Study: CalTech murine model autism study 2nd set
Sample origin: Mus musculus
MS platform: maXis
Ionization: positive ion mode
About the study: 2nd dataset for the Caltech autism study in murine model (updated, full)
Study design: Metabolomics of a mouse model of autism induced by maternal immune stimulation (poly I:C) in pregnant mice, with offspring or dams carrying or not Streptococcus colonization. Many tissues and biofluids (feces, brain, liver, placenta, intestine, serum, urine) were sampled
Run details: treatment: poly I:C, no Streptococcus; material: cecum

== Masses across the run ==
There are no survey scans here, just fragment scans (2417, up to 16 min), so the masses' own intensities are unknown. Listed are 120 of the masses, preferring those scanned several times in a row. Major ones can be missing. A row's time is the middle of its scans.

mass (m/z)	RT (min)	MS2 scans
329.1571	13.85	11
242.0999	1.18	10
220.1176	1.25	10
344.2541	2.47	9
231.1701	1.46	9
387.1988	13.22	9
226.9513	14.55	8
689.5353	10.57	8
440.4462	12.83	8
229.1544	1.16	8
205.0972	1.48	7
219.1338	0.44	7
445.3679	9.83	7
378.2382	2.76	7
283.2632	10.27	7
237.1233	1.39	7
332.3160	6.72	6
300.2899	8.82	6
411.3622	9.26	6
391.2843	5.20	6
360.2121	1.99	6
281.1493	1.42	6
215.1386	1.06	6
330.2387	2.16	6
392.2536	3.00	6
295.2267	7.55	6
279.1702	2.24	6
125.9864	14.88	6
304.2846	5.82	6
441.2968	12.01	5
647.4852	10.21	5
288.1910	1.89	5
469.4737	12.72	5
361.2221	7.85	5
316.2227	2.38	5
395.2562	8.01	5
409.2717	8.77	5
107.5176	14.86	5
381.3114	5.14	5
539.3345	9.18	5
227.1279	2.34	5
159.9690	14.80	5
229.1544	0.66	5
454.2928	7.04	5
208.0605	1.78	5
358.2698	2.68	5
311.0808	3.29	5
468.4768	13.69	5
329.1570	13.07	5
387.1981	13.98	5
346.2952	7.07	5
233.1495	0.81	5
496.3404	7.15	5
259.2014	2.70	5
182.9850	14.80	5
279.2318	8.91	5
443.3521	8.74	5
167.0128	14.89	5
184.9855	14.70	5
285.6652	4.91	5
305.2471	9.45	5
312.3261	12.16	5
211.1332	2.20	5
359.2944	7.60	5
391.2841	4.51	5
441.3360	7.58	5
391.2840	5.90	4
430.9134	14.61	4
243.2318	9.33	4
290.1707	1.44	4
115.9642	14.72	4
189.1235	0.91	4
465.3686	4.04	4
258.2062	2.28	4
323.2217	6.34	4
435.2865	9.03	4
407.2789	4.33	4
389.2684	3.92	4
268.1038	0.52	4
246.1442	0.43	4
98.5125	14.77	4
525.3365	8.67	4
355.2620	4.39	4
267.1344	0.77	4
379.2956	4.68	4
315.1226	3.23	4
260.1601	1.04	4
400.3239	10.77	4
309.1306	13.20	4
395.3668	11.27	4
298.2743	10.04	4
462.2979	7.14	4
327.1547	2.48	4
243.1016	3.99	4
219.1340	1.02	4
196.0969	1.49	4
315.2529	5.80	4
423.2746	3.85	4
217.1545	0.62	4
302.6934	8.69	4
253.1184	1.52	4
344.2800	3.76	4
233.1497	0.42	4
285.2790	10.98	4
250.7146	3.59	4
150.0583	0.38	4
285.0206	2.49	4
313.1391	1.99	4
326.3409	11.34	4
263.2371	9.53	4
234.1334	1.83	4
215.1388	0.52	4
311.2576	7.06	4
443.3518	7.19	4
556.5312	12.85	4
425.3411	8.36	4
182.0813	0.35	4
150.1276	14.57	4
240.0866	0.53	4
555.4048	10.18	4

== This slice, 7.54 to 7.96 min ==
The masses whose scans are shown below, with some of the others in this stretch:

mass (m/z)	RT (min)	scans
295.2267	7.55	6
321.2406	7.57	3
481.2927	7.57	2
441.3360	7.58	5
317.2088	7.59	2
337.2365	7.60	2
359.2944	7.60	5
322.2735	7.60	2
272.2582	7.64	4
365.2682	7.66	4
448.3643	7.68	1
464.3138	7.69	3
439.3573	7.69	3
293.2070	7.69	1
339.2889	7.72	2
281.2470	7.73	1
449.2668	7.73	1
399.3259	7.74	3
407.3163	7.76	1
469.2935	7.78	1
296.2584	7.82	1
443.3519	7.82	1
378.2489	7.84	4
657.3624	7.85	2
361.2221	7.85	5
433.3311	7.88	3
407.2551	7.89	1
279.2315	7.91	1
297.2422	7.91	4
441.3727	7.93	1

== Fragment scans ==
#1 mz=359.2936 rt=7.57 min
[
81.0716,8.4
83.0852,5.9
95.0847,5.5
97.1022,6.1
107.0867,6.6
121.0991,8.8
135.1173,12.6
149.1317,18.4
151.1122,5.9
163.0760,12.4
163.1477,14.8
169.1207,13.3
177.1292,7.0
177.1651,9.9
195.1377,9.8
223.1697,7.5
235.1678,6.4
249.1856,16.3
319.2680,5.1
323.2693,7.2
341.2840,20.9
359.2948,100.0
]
The ion is C24H39O2+.

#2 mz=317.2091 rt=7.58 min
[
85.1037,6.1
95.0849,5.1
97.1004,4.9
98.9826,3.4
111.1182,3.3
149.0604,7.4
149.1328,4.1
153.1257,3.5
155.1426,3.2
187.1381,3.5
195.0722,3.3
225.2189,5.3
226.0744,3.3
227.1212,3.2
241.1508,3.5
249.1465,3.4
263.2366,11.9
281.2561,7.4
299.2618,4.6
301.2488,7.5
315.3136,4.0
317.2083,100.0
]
Precursor loses C5H8 to 249.1465. Small ions: 149.1328 C11H17+, 95.0849 C7H11+.

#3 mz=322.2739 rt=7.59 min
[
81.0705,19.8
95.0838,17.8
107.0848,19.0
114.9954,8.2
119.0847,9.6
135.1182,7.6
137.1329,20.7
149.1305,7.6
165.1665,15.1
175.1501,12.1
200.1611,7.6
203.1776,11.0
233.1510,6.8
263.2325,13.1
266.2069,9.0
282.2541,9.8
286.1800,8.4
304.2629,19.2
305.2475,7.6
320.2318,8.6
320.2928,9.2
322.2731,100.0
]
The ion is C20H36NO2+.

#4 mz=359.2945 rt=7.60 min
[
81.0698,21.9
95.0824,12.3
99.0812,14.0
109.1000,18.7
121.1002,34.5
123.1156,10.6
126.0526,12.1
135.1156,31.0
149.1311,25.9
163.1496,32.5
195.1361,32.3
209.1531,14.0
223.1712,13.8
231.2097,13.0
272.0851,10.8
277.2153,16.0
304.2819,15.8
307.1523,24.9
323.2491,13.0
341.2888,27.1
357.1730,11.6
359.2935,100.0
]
The ion is C24H39O2+.

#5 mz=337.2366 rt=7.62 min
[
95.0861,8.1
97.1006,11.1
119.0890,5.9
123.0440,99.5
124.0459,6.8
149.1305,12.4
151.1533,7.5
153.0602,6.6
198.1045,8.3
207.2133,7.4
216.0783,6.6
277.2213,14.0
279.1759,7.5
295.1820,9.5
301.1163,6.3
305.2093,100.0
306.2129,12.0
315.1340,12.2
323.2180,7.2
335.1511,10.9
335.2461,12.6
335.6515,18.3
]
Small ions: 123.0440 C7H7O2+, 95.0861 C7H11+.

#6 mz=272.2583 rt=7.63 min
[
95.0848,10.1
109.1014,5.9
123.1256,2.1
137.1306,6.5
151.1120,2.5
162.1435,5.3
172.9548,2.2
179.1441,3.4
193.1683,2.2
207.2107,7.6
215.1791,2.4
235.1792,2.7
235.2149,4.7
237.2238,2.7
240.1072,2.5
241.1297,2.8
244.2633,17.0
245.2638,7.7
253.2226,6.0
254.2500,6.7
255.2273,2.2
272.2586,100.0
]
The ion is C16H34NO2+.

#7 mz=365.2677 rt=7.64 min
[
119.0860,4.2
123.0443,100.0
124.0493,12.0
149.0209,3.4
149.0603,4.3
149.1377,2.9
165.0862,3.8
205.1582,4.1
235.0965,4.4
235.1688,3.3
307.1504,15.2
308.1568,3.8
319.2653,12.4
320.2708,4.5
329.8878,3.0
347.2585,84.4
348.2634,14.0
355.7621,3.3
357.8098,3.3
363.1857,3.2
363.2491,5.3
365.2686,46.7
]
Ion formula probably C22H37O4+. A better scan would help confirm this.
Peak assignments: 365.2686 precursor; 347.2585 C22H35O3+; 205.1582 C14H21O+; 149.0603 C9H9O2+; 123.0443 C7H7O2+; 119.0860 C9H11+

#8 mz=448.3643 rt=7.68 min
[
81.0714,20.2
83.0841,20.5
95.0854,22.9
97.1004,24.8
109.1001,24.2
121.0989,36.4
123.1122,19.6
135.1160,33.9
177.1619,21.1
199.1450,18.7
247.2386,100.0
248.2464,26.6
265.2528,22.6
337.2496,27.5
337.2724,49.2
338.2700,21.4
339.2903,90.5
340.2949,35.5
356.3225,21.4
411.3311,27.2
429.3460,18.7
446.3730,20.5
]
Small ions: 95.0854 C7H11+.

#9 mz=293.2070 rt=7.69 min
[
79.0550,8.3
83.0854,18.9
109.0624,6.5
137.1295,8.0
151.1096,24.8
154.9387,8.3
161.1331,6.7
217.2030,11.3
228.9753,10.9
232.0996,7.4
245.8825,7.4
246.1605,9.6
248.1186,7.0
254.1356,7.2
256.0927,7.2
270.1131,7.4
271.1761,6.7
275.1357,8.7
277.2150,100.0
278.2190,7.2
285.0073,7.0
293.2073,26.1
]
Small ions: 161.1331 C12H17+, 83.0854 C6H11+.

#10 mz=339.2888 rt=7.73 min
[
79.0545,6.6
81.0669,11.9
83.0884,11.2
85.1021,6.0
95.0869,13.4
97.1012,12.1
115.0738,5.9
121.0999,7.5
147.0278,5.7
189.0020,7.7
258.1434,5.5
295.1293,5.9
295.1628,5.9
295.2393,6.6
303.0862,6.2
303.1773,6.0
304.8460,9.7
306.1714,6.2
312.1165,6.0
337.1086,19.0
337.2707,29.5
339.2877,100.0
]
Ion formula probably C21H39O3+. A better scan would help confirm this.

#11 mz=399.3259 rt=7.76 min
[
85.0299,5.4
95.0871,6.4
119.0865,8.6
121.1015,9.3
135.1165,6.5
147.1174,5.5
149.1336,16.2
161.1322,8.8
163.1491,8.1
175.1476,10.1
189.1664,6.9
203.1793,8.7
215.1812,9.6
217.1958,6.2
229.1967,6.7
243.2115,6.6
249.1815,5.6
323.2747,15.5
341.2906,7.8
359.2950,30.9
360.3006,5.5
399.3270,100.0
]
The ion is C27H43O2+. Likely class: Steroids and steroid derivatives.
Peak assignments: 399.3270 precursor; 359.2950 C24H39O2+; 243.2115 C18H27+; 217.1958 C16H25+; 203.1793 C15H23+; 175.1476 C13H19+; 163.1491 C12H19+; 161.1322 C12H17+; 147.1174 C11H15+; 135.1165 C10H15+; 121.1015 C9H13+; 119.0865 C9H11+
Structure candidates, most likely first: 4% 3-hydroxy-5-cholestenoic acid, CC(CCCC(C)C1CCC2C3CC=C4CC(O)CCC4(C)C3CCC12C)C(=O)O as [M+H-H2O]+; 4% COC(C)OC(=O)CCC(C)C1CCC2C3CCC4CC(O)CCC4(C)C3CCC12C as [M+H-2H2O]+; 3% CC(CCC(=O)OCCCO)C1CCC2C3CCC4CC(O)CCC4(C)C3CCC12C as [M+H-2H2O]+ (in silico); 89% none of these

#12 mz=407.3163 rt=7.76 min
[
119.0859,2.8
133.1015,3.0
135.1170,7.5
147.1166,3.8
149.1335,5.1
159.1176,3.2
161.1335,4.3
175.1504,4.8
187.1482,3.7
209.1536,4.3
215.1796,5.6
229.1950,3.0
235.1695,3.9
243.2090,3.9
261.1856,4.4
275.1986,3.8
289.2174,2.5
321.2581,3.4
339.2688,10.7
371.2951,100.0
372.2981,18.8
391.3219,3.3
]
Tentative: Methyl Deoxycholate (C25H42O4, [M+H]+), COC(=O)CCC(C)C1CCC2C3CCC4CC(O)CCC4(C)C3CC(O)C12C, or a close isomer. Belongs to Lipids and lipid-like molecules > Steroids and steroid derivatives.
Peak assignments: 371.2951 C25H39O2+; 339.2688 C24H35O+; 321.2581 C24H33+; 261.1856 C17H25O2+; 235.1695 C15H23O2+; 229.1950 C17H25+; 215.1796 C16H23+; 209.1536 C13H21O2+; 187.1482 C14H19+; 159.1176 C12H15+; 149.1335 C11H17+; 147.1166 C11H15+; 135.1170 C10H15+; 133.1015 C10H13+; 119.0859 C9H11+

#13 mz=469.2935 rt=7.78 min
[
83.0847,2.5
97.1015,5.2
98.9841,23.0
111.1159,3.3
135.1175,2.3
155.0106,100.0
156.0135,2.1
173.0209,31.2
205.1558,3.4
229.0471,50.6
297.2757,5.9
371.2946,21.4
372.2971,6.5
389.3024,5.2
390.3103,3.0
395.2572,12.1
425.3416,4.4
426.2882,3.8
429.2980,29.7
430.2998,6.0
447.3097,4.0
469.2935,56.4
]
[M+H]+ of LPG O-16:1, C22H45O8P.
Peak assignments: 469.2935 precursor; 229.0471 C6H14O7P+; 173.0209 C3H10O6P+; 155.0106 C3H8O5P+; 98.9841 H4O4P+; 97.1015 C7H13+

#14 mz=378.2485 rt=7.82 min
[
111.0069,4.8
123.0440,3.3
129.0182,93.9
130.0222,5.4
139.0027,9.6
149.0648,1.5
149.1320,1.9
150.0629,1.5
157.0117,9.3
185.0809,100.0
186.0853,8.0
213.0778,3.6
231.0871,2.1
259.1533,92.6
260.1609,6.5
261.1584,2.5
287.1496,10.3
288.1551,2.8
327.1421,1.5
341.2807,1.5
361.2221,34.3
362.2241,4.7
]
[M+NH4]+ of C18H32O7, probably Tributyl citrate, CCCCOC(=O)CC(O)(CC(=O)OCCCC)C(=O)OCCCC. Likely class: Carboxylic acids and derivatives.
Peak assignments: 361.2221 C18H33O7+; 259.1533 C13H23O5+; 185.0809 C9H13O4+; 129.0182 C5H5O4+; 111.0069 C5H3O3+
Structure candidates for C18H32O7 [M+NH4]+, most likely first: 72% Tributyl citrate, CCCCOC(=O)CC(O)(CC(=O)OCCCC)C(=O)OCCCC; 8% dibutyl 2-(1-butylperoxyethenyl)-2-hydroxybutanedioate, C=C(OOCCCC)C(O)(CC(=O)OCCCC)C(=O)OCCCC; 7% tris(2-methylpropyl) 2-hydroxypropane-1,2,3-tricarboxylate, CC(C)COC(=O)CC(O)(CC(=O)OCC(C)C)C(=O)OCC(C)C; 4% CCCCOC(=O)CC(O)(CC(=O)OCC(C)C)C(=O)OCCCC; 3% tributyl 1-hydroxypropane-1,2,3-tricarboxylate, CCCCOC(=O)CC(C(=O)OCCCC)C(O)C(=O)OCCCC; 6% none of these

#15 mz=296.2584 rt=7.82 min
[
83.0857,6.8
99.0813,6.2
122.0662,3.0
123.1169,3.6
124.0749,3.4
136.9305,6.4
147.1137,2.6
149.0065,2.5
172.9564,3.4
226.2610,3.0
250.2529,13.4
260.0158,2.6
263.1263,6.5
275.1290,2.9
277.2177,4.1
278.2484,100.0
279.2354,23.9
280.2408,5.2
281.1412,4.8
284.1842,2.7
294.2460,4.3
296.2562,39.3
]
The ion is C18H34NO2+.
Peak assignments: 296.2562 precursor; 278.2484 C18H32NO+; 250.2529 C17H32N+; 99.0813 C6H11O+; 83.0857 C6H11+

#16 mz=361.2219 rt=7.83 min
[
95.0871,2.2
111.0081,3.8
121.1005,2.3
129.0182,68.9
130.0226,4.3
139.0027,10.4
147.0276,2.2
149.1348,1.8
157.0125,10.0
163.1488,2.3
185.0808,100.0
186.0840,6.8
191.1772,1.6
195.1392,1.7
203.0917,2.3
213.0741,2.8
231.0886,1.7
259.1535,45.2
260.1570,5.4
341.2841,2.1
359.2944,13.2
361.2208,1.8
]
Comes out with scan 14, and together they fit one molecule, C18H32O7, as [M+NH4]+ there and [M+H]+ here. C18H32O7, seen as [M+H]+. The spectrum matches Tributyl citrate, CCCCOC(=O)CC(O)(CC(=O)OCCCC)C(=O)OCCCC (MSI level 2). (Organic acids and derivatives / Carboxylic acids and derivatives).
Peak assignments: 361.2208 precursor; 259.1535 C13H23O5+; 185.0808 C9H13O4+; 157.0125 C6H5O5+; 129.0182 C5H5O4+; 111.0081 C5H3O3+

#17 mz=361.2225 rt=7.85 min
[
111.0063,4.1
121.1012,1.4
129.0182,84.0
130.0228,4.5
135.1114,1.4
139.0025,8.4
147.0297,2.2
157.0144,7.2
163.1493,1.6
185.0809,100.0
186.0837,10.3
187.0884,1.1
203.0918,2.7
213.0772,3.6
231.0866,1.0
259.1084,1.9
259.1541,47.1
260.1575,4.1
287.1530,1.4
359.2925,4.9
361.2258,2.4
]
Elutes with scan 14, and together they fit one molecule, C18H32O7, as [M+NH4]+ there and [M+H]+ here. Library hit: Tributyl citrate; C18H32O7; [M+H]+; CCCCOC(=O)C(O)(CC(=O)OCCCC)CC(=O)OCCCC. Belongs to Organic acids and derivatives / Carboxylic acids and derivatives.
Peak assignments: 361.2258 precursor; 259.1541 C13H23O5+; 185.0809 C9H13O4+; 129.0182 C5H5O4+

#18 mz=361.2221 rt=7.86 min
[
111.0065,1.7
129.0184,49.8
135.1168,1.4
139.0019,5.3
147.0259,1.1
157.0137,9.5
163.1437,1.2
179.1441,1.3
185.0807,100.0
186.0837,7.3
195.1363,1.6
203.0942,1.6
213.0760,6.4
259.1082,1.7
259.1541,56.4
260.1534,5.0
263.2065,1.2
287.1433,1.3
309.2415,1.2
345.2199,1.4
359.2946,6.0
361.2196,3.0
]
Elutes with scan 14, and together they fit one molecule, C18H32O7, as [M+NH4]+ there and [M+H]+ here. C18H32O7, seen as [M+H]+. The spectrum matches Tributyl citrate, CCCCOC(=O)CC(O)(CC(=O)OCCCC)C(=O)OCCCC (MSI level 2). Class: Organic acids and derivatives > Carboxylic acids and derivatives.
Peak assignments: 361.2196 precursor; 259.1541 C13H23O5+; 185.0807 C9H13O4+; 157.0137 C6H5O5+; 129.0184 C5H5O4+

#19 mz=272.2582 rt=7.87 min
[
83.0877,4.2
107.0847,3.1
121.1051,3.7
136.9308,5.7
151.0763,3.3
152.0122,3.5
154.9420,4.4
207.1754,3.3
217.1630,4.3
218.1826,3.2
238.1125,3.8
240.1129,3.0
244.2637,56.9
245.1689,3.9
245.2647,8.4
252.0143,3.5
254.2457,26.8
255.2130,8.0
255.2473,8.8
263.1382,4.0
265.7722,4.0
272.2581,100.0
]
The ion is C16H34NO2+.
Peak assignments: 272.2581 precursor; 244.2637 C15H34NO+; 107.0847 C8H11+

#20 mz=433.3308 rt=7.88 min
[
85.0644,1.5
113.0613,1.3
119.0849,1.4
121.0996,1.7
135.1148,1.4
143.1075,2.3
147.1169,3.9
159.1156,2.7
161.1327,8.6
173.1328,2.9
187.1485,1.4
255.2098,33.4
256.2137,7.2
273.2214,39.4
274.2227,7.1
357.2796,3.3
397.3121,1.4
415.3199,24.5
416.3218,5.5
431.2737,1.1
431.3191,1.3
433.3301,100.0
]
The ion is C27H45O4+.
Peak assignments: 433.3301 precursor; 415.3199 C27H43O3+; 357.2796 C24H37O2+; 273.2214 C19H29O+; 255.2098 C19H27+; 173.1328 C13H17+; 161.1327 C12H17+; 147.1169 C11H15+; 143.1075 C8H15O2+

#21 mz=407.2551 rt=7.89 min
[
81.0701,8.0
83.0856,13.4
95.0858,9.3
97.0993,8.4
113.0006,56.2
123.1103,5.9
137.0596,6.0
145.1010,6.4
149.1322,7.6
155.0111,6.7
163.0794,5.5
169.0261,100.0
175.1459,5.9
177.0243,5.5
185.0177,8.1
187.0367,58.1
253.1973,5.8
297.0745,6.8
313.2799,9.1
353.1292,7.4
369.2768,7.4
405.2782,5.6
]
Small ions: 149.1322 C11H17+, 145.1010 C11H13+, 95.0858 C7H11+, 83.0856 C6H11+, 81.0701 C6H9+.

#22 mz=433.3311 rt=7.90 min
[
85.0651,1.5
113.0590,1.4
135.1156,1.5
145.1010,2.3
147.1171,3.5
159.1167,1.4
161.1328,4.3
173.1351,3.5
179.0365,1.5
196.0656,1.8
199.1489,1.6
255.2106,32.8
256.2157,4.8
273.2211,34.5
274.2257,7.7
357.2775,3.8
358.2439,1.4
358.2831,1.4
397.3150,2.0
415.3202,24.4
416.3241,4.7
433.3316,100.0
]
C27H45O4+; most likely C27H44O4 as [M+H]+. No structure assigned.
Peak assignments: 433.3316 precursor; 415.3202 C27H43O3+; 357.2775 C24H37O2+; 273.2211 C19H29O+; 255.2106 C19H27+; 199.1489 C15H19+; 161.1328 C12H17+; 147.1171 C11H15+; 145.1010 C11H13+; 113.0590 C6H9O2+; 85.0651 C5H9O+

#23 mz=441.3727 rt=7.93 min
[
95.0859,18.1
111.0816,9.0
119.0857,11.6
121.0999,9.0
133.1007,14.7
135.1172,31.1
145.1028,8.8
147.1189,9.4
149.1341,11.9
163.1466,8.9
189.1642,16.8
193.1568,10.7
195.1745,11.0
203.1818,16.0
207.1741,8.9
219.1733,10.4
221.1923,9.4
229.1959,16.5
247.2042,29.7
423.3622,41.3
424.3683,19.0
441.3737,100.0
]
The ion is C30H49O2+.

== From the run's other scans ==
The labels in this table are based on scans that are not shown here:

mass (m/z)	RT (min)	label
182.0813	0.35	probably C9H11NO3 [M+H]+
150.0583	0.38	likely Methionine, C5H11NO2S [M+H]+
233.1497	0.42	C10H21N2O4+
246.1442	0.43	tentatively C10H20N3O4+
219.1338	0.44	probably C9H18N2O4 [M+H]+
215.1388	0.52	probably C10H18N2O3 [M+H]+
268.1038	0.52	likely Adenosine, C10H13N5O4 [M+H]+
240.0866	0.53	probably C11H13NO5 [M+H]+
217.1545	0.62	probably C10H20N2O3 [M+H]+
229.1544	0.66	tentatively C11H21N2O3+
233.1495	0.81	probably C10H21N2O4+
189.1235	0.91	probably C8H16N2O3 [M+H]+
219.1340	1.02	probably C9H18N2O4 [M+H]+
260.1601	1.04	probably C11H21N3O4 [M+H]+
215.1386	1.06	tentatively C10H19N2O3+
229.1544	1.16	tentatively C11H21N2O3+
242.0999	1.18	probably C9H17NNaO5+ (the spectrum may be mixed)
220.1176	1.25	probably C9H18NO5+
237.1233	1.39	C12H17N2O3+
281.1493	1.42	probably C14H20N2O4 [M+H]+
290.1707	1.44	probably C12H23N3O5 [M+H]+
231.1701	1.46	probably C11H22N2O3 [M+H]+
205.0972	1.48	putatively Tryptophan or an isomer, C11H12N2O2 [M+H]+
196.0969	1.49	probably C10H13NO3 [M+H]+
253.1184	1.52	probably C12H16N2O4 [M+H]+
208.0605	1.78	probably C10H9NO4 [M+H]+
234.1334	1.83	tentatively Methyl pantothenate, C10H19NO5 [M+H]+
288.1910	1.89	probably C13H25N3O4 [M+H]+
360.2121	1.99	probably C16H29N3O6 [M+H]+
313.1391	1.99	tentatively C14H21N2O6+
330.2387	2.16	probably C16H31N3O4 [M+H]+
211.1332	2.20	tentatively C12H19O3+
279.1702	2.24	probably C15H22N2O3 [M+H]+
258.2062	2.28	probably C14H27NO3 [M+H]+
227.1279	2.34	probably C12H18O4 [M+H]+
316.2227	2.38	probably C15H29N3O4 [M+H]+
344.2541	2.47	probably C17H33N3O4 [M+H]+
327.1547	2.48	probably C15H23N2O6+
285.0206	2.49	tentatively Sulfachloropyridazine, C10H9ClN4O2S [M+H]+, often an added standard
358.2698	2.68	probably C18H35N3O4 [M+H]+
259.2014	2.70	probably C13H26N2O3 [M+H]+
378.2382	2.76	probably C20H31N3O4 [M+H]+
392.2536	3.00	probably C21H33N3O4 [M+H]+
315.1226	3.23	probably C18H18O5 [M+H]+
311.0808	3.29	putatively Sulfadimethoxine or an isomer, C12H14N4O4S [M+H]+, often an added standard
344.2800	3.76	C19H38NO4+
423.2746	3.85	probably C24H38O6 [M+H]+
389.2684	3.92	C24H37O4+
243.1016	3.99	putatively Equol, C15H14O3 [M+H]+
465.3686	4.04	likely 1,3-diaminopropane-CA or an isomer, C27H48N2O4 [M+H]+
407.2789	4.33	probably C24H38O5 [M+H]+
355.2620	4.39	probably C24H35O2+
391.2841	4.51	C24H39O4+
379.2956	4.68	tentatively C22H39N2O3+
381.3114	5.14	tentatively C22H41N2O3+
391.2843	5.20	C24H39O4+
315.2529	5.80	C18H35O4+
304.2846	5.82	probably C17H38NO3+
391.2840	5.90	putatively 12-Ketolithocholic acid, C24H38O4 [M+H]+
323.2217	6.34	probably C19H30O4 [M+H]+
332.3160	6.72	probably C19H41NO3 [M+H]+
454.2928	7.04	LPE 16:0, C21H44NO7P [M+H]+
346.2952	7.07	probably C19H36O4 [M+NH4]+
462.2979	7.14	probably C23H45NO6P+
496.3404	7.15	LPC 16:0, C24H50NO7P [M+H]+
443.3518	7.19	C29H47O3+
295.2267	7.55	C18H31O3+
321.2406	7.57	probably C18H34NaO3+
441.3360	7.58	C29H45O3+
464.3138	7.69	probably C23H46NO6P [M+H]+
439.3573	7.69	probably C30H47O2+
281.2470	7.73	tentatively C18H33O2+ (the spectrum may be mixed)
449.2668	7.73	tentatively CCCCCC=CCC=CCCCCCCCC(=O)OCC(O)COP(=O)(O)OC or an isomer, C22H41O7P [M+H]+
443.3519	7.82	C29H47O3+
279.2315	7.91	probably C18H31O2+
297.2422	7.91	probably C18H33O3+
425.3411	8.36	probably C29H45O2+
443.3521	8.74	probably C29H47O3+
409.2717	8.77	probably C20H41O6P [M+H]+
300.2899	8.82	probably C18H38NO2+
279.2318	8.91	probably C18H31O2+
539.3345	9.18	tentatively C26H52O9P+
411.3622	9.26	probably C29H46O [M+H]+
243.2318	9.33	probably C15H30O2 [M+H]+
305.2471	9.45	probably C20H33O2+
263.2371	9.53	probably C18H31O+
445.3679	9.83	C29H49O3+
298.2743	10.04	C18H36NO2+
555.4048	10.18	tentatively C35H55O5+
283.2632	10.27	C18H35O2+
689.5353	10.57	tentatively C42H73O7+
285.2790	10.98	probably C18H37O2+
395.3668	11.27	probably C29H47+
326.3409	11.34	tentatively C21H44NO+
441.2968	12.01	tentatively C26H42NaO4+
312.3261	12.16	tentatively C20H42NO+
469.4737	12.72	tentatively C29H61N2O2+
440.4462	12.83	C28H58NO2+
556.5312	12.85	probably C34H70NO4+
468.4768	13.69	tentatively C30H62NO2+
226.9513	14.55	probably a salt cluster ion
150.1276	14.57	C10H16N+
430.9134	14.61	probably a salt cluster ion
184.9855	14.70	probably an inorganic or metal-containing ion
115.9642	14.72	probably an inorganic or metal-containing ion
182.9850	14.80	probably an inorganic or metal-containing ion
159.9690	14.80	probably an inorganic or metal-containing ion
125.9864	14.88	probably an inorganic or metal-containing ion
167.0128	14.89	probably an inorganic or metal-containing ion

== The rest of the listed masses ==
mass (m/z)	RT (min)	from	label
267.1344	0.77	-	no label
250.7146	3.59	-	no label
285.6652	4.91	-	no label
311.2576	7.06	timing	probably [M+H-H2O]+ of the molecule that gives 346.2952 (C19H36O4)
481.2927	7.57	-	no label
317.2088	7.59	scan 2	no label
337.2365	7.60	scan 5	no label
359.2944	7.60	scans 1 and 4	probably C24H39O2+
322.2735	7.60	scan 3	probably C20H36NO2+
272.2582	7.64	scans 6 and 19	probably C16H34NO2+
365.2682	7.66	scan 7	tentatively C22H37O4+
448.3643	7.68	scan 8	no label
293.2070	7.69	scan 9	no label
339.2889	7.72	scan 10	tentatively C21H39O3+
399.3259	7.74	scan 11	C27H43O2+
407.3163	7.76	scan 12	tentatively Methyl Deoxycholate or an isomer, C25H42O4 [M+H]+
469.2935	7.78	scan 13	LPG O-16:1, C22H45O8P [M+H]+
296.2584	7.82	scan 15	C18H34NO2+
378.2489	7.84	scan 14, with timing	probably [M+NH4]+ of the molecule that gives 361.2221 (putatively Tributyl citrate), usually a lab contaminant
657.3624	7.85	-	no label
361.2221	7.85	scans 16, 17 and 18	putatively Tributyl citrate, C18H32O7 [M+H]+, usually a lab contaminant
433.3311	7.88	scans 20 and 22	probably C27H44O4 [M+H]+
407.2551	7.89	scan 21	no label
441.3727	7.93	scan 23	probably C30H49O2+
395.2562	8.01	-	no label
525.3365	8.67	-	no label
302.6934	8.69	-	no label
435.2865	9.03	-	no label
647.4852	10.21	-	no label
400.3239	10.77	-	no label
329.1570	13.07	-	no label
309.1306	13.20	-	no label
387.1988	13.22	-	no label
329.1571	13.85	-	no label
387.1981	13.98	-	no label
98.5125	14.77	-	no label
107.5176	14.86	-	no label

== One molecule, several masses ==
- At 7.07 min, 2 masses probably come from one molecule, C19H36O4: 346.2952 [M+NH4]+ and 311.2576 [M+H-H2O]+.
- At 7.85 min, 2 masses probably come from one molecule, putatively Tributyl citrate (C18H32O7), usually a lab contaminant: 361.2221 [M+H]+ and 378.2489 [M+NH4]+.